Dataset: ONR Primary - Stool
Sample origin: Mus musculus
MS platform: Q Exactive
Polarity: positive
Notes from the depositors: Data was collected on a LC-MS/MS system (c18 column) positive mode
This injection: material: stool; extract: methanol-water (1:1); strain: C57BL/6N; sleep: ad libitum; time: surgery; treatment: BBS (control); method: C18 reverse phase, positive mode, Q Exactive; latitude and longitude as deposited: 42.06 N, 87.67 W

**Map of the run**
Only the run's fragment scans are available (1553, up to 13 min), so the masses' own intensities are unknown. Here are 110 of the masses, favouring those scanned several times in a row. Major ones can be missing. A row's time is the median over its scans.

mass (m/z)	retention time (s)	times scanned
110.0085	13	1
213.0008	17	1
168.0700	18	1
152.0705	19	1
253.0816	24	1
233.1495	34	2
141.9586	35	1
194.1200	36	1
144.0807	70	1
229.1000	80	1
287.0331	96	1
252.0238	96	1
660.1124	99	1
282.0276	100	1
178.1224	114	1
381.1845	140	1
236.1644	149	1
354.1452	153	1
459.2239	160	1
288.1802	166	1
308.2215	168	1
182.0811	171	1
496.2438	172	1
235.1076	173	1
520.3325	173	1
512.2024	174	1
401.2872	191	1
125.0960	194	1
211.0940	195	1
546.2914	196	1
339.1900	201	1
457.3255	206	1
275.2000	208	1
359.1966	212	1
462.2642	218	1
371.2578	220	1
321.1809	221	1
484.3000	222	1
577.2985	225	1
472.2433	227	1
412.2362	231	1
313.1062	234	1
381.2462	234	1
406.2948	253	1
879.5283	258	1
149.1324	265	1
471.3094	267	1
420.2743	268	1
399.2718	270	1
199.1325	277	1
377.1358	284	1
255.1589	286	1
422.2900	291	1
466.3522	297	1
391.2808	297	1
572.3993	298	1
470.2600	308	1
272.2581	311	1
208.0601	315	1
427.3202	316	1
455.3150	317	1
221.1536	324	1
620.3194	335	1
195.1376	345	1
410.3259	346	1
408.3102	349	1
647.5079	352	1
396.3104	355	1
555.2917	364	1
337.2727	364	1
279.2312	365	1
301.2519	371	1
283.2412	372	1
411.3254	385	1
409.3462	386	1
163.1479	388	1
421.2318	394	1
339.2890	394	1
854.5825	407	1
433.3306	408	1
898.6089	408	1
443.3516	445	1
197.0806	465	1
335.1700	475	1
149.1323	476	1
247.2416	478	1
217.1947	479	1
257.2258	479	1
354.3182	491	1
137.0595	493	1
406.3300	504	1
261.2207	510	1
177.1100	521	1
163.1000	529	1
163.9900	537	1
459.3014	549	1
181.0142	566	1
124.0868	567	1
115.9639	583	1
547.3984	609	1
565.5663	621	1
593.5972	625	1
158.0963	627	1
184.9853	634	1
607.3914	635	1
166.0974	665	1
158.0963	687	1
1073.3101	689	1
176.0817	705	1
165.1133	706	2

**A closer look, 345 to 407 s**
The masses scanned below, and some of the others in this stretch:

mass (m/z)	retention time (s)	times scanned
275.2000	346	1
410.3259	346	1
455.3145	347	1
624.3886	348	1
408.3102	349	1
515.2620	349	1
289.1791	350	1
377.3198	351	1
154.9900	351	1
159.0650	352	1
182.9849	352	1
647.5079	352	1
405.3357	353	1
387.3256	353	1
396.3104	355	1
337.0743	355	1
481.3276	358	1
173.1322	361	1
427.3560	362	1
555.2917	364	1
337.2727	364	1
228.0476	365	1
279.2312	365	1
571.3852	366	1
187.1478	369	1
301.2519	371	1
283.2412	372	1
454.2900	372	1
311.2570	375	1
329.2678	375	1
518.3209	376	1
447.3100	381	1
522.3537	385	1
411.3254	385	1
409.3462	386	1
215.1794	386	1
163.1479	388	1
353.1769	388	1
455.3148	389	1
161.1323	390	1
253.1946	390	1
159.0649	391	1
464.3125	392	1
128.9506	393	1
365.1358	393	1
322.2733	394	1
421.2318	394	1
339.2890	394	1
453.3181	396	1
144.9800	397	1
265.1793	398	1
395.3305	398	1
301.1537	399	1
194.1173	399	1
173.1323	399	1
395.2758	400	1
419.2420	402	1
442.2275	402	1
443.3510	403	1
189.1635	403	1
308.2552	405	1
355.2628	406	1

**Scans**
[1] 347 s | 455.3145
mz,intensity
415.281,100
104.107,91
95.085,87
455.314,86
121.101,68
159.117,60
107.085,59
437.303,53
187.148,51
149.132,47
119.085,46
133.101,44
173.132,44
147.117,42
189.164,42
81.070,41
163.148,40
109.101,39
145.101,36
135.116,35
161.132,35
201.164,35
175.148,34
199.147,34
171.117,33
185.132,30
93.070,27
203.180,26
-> Losses from the precursor: H2O to 437.303. Fragments with one fitting formula: 173.132 C13H17+, 171.117 C13H15+, 163.148 C12H19+, 161.132 C12H17+, 159.117 C12H15+, 149.132 C11H17+, 147.117 C11H15+, 145.101 C11H13+, 135.116 C10H15+, 133.101 C10H13+, 121.101 C9H13+, 119.085 C9H11+, 109.101 C8H13+, 107.085 C8H11+, 104.107 C5H14NO+, 95.085 C7H11+, 93.070 C7H9+, 81.070 C6H9+. Formula: undetermined. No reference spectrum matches.

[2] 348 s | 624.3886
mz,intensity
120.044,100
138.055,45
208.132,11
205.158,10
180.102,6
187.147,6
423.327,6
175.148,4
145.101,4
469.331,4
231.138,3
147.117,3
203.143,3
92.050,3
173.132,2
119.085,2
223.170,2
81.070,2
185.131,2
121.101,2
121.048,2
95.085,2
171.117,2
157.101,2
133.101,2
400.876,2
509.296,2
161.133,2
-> Likely formula C37H53NO7 ([M+H]+, ion C37H54NO7+).
Peak formulas, by exact mass: m/z 423.327 C29H43O2+; m/z 208.132 C12H18NO2+; m/z 205.158 C14H21O+; m/z 187.147 C14H19+; m/z 180.102 C10H14NO2+; m/z 138.055 C7H8NO2+; m/z 120.044 C7H6NO+

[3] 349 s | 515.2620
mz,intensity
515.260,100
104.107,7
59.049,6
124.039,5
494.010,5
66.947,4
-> Tentative composition C28H36N4NaO4+.
Peak formulas, by exact mass: m/z 515.260 C28H36N4NaO4+ precursor; m/z 124.039 C6H6NO2+; m/z 104.107 C5H14NO+; m/z 59.049 C3H7O+

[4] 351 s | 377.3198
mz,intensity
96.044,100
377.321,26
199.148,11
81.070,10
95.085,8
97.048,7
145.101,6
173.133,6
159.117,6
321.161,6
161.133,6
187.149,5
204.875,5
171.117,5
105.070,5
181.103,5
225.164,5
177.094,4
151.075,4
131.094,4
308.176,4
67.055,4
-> Tentative composition C28H41+. A better scan would help confirm this.

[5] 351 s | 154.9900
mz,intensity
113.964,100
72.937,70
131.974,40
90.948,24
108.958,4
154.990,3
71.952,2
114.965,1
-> Reads as inorganic or metal-containing ion.

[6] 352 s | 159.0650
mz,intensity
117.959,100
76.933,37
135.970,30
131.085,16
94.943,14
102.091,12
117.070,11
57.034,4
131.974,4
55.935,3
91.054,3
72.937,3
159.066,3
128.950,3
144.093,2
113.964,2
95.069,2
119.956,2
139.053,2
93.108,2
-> Reads as inorganic or metal-containing ion. A better scan would help confirm this.

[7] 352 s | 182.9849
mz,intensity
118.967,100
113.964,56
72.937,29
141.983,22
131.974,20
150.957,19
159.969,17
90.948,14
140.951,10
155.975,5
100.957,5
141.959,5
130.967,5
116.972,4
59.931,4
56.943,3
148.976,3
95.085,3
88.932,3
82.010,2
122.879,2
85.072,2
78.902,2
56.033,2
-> Reads as inorganic or metal-containing ion.

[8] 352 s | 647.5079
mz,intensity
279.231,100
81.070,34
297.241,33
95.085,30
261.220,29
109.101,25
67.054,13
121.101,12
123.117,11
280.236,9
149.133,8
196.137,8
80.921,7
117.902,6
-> Fragments with one fitting formula: 149.133 C11H17+, 123.117 C9H15+, 121.101 C9H13+, 109.101 C8H13+, 95.085 C7H11+, 81.070 C6H9+, 67.054 C5H7+. Formula: undetermined. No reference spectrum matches.

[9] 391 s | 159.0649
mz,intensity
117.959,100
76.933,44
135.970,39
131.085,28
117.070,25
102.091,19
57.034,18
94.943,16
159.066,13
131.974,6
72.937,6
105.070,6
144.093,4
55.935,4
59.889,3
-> Reads as inorganic or metal-containing ion. A better scan would help confirm this.

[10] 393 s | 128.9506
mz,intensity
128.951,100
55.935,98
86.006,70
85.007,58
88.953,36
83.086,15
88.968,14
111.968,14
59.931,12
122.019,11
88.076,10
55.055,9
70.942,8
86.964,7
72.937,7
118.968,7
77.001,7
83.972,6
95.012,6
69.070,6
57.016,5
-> Reads as inorganic or metal-containing ion. A better scan would help confirm this.

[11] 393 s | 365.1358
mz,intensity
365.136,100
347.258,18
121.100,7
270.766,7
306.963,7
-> Tentative composition C20H22NaO5+. A better scan would help confirm this.

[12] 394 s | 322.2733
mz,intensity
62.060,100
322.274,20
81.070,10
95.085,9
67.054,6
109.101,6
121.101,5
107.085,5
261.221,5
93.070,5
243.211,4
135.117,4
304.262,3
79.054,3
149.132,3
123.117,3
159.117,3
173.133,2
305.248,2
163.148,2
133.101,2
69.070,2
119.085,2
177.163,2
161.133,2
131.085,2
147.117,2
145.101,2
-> A weak lead: NAE 18:3, C20H35NO2, [M+H]+.
Peak formulas, by exact mass: m/z 322.274 C20H36NO2+ precursor; m/z 261.221 C18H29O+ (loss of C2H7NO); m/z 121.101 C9H13+; m/z 109.101 C8H13+; m/z 107.085 C8H11+; m/z 95.085 C7H11+; m/z 93.070 C7H9+; m/z 81.070 C6H9+; m/z 67.054 C5H7+; m/z 62.060 C2H8NO+

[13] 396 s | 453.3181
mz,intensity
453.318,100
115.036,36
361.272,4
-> Likely formula C24H46O6 ([M+Na]+, ion C24H46NaO6+).
Peak formulas, by exact mass: m/z 453.318 C24H46NaO6+ precursor; m/z 115.036 C3H8NaO3+

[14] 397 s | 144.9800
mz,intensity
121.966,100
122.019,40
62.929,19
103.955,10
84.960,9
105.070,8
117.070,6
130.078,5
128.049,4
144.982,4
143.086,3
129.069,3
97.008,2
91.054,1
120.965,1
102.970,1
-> Reads as inorganic or metal-containing ion.

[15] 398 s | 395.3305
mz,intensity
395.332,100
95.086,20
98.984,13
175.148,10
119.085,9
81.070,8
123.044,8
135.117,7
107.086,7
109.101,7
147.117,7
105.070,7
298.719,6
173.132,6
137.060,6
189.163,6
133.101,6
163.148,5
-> Tentative composition C28H43O+.
Peak formulas, by exact mass: m/z 395.332 C28H43O+ precursor; m/z 189.163 C14H21+; m/z 175.148 C13H19+; m/z 173.132 C13H17+; m/z 163.148 C12H19+; m/z 147.117 C11H15+; m/z 135.117 C10H15+; m/z 133.101 C10H13+; m/z 119.085 C9H11+; m/z 109.101 C8H13+; m/z 107.086 C8H11+; m/z 105.070 C8H9+; m/z 95.086 C7H11+; m/z 81.070 C6H9+

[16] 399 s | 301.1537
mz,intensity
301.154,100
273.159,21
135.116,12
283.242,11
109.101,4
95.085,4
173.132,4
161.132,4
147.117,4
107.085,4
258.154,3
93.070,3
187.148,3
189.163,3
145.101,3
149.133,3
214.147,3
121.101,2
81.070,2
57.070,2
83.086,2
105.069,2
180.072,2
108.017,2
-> Tentative composition C17H21N2O3+. A better scan would help confirm this.
Peak formulas, by exact mass: m/z 301.154 C17H21N2O3+ precursor; m/z 273.159 C16H21N2O2+ (loss of CO); m/z 214.147 C14H18N2+•; m/z 189.163 C14H21+ (loss of C3N2O3); m/z 187.148 C14H19+ (loss of C3H2N2O3); m/z 173.132 C13H17+ (loss of C4H4N2O3); m/z 161.132 C12H17+ (loss of C5H4N2O3); m/z 149.133 C11H17+ (loss of C6H4N2O3); m/z 147.117 C11H15+ (loss of C6H6N2O3); m/z 145.101 C11H13+ (loss of C6H8N2O3); m/z 135.116 C10H15+ (loss of C7H6N2O3); m/z 121.101 C9H13+ (loss of C8H8N2O3); m/z 109.101 C8H13+ (loss of C9H8N2O3); m/z 107.085 C8H11+ (loss of C9H10N2O3); m/z 105.069 C8H9+ (loss of C9H12N2O3); m/z 95.085 C7H11+; m/z 93.070 C7H9+; m/z 83.086 C6H11+; m/z 81.070 C6H9+; m/z 57.070 C4H9+

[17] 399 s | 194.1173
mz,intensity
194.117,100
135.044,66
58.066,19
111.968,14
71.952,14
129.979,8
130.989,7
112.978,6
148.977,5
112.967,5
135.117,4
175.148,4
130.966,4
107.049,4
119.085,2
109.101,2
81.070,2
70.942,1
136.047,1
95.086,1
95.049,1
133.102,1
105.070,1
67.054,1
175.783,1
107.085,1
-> Likely formula C11H16NO2 ([M]+, ion C11H16NO2+).
Peak formulas, by exact mass: m/z 194.117 C11H16NO2+ precursor; m/z 135.117 C10H15+ (loss of CHNO2); m/z 135.044 C8H7O2+ (loss of C3H9N); m/z 107.049 C7H7O+ (loss of C4H9NO); m/z 58.066 C3H8N+ (loss of C8H8O2)
Ranked candidates for C11H16NO2 [M]+: (4-carboxyphenyl)methyl-trimethylazanium, C[N+](C)(C)Cc1ccc(C(=O)O)cc1 (0.48); (3-carboxyphenyl)methyl-trimethylazanium, C[N+](C)(C)Cc1cccc(C(=O)O)c1 (0.03); none of these (0.49)

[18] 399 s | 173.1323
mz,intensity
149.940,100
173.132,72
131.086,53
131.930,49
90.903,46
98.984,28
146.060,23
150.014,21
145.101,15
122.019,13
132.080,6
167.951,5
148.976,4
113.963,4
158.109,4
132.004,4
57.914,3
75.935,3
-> Tentative composition C13H17+. Much of the strong signal is not assigned to this ion.

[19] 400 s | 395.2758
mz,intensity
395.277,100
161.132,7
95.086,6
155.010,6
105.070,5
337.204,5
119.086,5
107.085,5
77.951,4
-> Tentative composition C21H40NaO5+. This ion alone may not settle the call.
Peak formulas, by exact mass: m/z 395.277 C21H40NaO5+ precursor; m/z 161.132 C12H17+; m/z 119.086 C9H11+; m/z 107.085 C8H11+; m/z 105.070 C8H9+; m/z 95.086 C7H11+

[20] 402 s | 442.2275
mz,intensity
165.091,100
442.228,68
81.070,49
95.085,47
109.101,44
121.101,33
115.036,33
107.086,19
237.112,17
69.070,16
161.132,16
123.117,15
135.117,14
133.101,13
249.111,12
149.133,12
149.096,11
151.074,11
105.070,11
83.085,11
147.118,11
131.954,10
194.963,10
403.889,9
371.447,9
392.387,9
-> Tentatively COCC(Cc1ccc(OC)c(OC)c1)C(COC)Cc1ccc(OC)c(OC)c1 (C24H34O6, [M+Na]+). What was isolated is the M+1 isotope of that ion.

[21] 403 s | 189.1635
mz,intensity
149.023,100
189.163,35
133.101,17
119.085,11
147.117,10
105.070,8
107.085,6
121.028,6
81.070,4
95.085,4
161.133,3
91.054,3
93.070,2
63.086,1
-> Tentative composition C14H21+. Much of the strong signal is not assigned to this ion.

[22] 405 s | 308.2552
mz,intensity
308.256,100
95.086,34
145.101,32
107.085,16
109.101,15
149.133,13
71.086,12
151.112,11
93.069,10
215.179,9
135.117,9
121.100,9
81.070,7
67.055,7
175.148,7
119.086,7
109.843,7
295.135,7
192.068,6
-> Tentatively Pentadecanoyl Ethanolamide, CCCCCCCCCCCCCCC(=O)NCCO or a related isomer (C17H35NO2, [M+Na]+). This ion alone may not settle the call.
Peak formulas, by exact mass: m/z 308.256 C17H35NNaO2+ precursor; m/z 151.112 C10H15O+; m/z 149.133 C11H17+; m/z 135.117 C10H15+; m/z 119.086 C9H11+; m/z 109.101 C8H13+; m/z 107.085 C8H11+; m/z 95.086 C7H11+; m/z 93.069 C7H9+; m/z 81.070 C6H9+; m/z 71.086 C5H11+; m/z 67.055 C5H7+

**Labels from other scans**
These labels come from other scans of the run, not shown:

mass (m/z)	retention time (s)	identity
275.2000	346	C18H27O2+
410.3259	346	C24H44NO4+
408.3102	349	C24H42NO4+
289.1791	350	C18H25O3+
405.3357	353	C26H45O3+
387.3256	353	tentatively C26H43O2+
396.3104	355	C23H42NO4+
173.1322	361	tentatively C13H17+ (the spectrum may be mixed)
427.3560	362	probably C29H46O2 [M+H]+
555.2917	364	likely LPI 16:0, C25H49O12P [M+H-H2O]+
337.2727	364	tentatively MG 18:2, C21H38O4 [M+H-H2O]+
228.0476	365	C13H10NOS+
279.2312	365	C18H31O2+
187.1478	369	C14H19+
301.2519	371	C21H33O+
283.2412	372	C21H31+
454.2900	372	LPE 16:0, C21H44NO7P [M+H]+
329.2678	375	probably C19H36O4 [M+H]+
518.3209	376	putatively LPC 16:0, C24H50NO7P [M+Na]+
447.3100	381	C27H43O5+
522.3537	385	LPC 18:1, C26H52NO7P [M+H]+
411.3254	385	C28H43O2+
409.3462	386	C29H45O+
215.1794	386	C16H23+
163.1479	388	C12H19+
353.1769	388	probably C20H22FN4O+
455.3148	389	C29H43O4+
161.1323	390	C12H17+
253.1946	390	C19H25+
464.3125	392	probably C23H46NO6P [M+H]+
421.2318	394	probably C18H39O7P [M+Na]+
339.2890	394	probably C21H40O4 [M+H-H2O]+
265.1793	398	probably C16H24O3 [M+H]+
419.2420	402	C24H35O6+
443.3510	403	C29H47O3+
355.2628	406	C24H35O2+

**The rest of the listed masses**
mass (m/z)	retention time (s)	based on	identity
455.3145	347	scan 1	not assigned
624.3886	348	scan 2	probably C37H53NO7 [M+H]+
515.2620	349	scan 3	tentatively C28H36N4NaO4+
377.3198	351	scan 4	tentatively C28H41+
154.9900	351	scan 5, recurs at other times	probably an inorganic or metal-containing ion (perhaps background, or a peak's tail)
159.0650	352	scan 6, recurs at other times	probably an inorganic or metal-containing ion (perhaps background, or a peak's tail)
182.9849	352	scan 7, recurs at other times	probably an inorganic or metal-containing ion (perhaps background, or a peak's tail)
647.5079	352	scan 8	not assigned
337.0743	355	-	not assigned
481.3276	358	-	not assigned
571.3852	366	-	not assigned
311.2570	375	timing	probably [M+H-H2O]+ of the molecule that gives 329.2678 (C19H36O4)
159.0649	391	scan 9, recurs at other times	probably an inorganic or metal-containing ion (perhaps background, or a peak's tail)
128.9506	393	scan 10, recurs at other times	probably an inorganic or metal-containing ion (perhaps background, or a peak's tail)
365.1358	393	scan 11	tentatively C20H22NaO5+
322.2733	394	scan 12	tentatively NAE 18:3, C20H35NO2 [M+H]+
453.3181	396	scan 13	probably C24H46O6 [M+Na]+
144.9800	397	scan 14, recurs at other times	probably an inorganic or metal-containing ion (perhaps background, or a peak's tail)
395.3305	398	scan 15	tentatively C28H43O+
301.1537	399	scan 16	tentatively C17H21N2O3+
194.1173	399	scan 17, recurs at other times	probably C11H16NO2 [M]+ (perhaps background, or a peak's tail)
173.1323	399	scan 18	tentatively C13H17+ (the spectrum may be mixed)
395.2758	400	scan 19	tentatively C21H40NaO5+
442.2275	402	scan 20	perhaps an isotope peak of C24H34NaO6+
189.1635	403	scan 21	tentatively C14H21+ (the spectrum may be mixed)
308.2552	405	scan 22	tentatively Pentadecanoyl Ethanolamide or an isomer, C17H35NO2 [M+Na]+

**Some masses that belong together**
- At 375 s, 2 masses probably come from one molecule, C19H36O4: 329.2678 [M+H]+ and 311.2570 [M+H-H2O]+.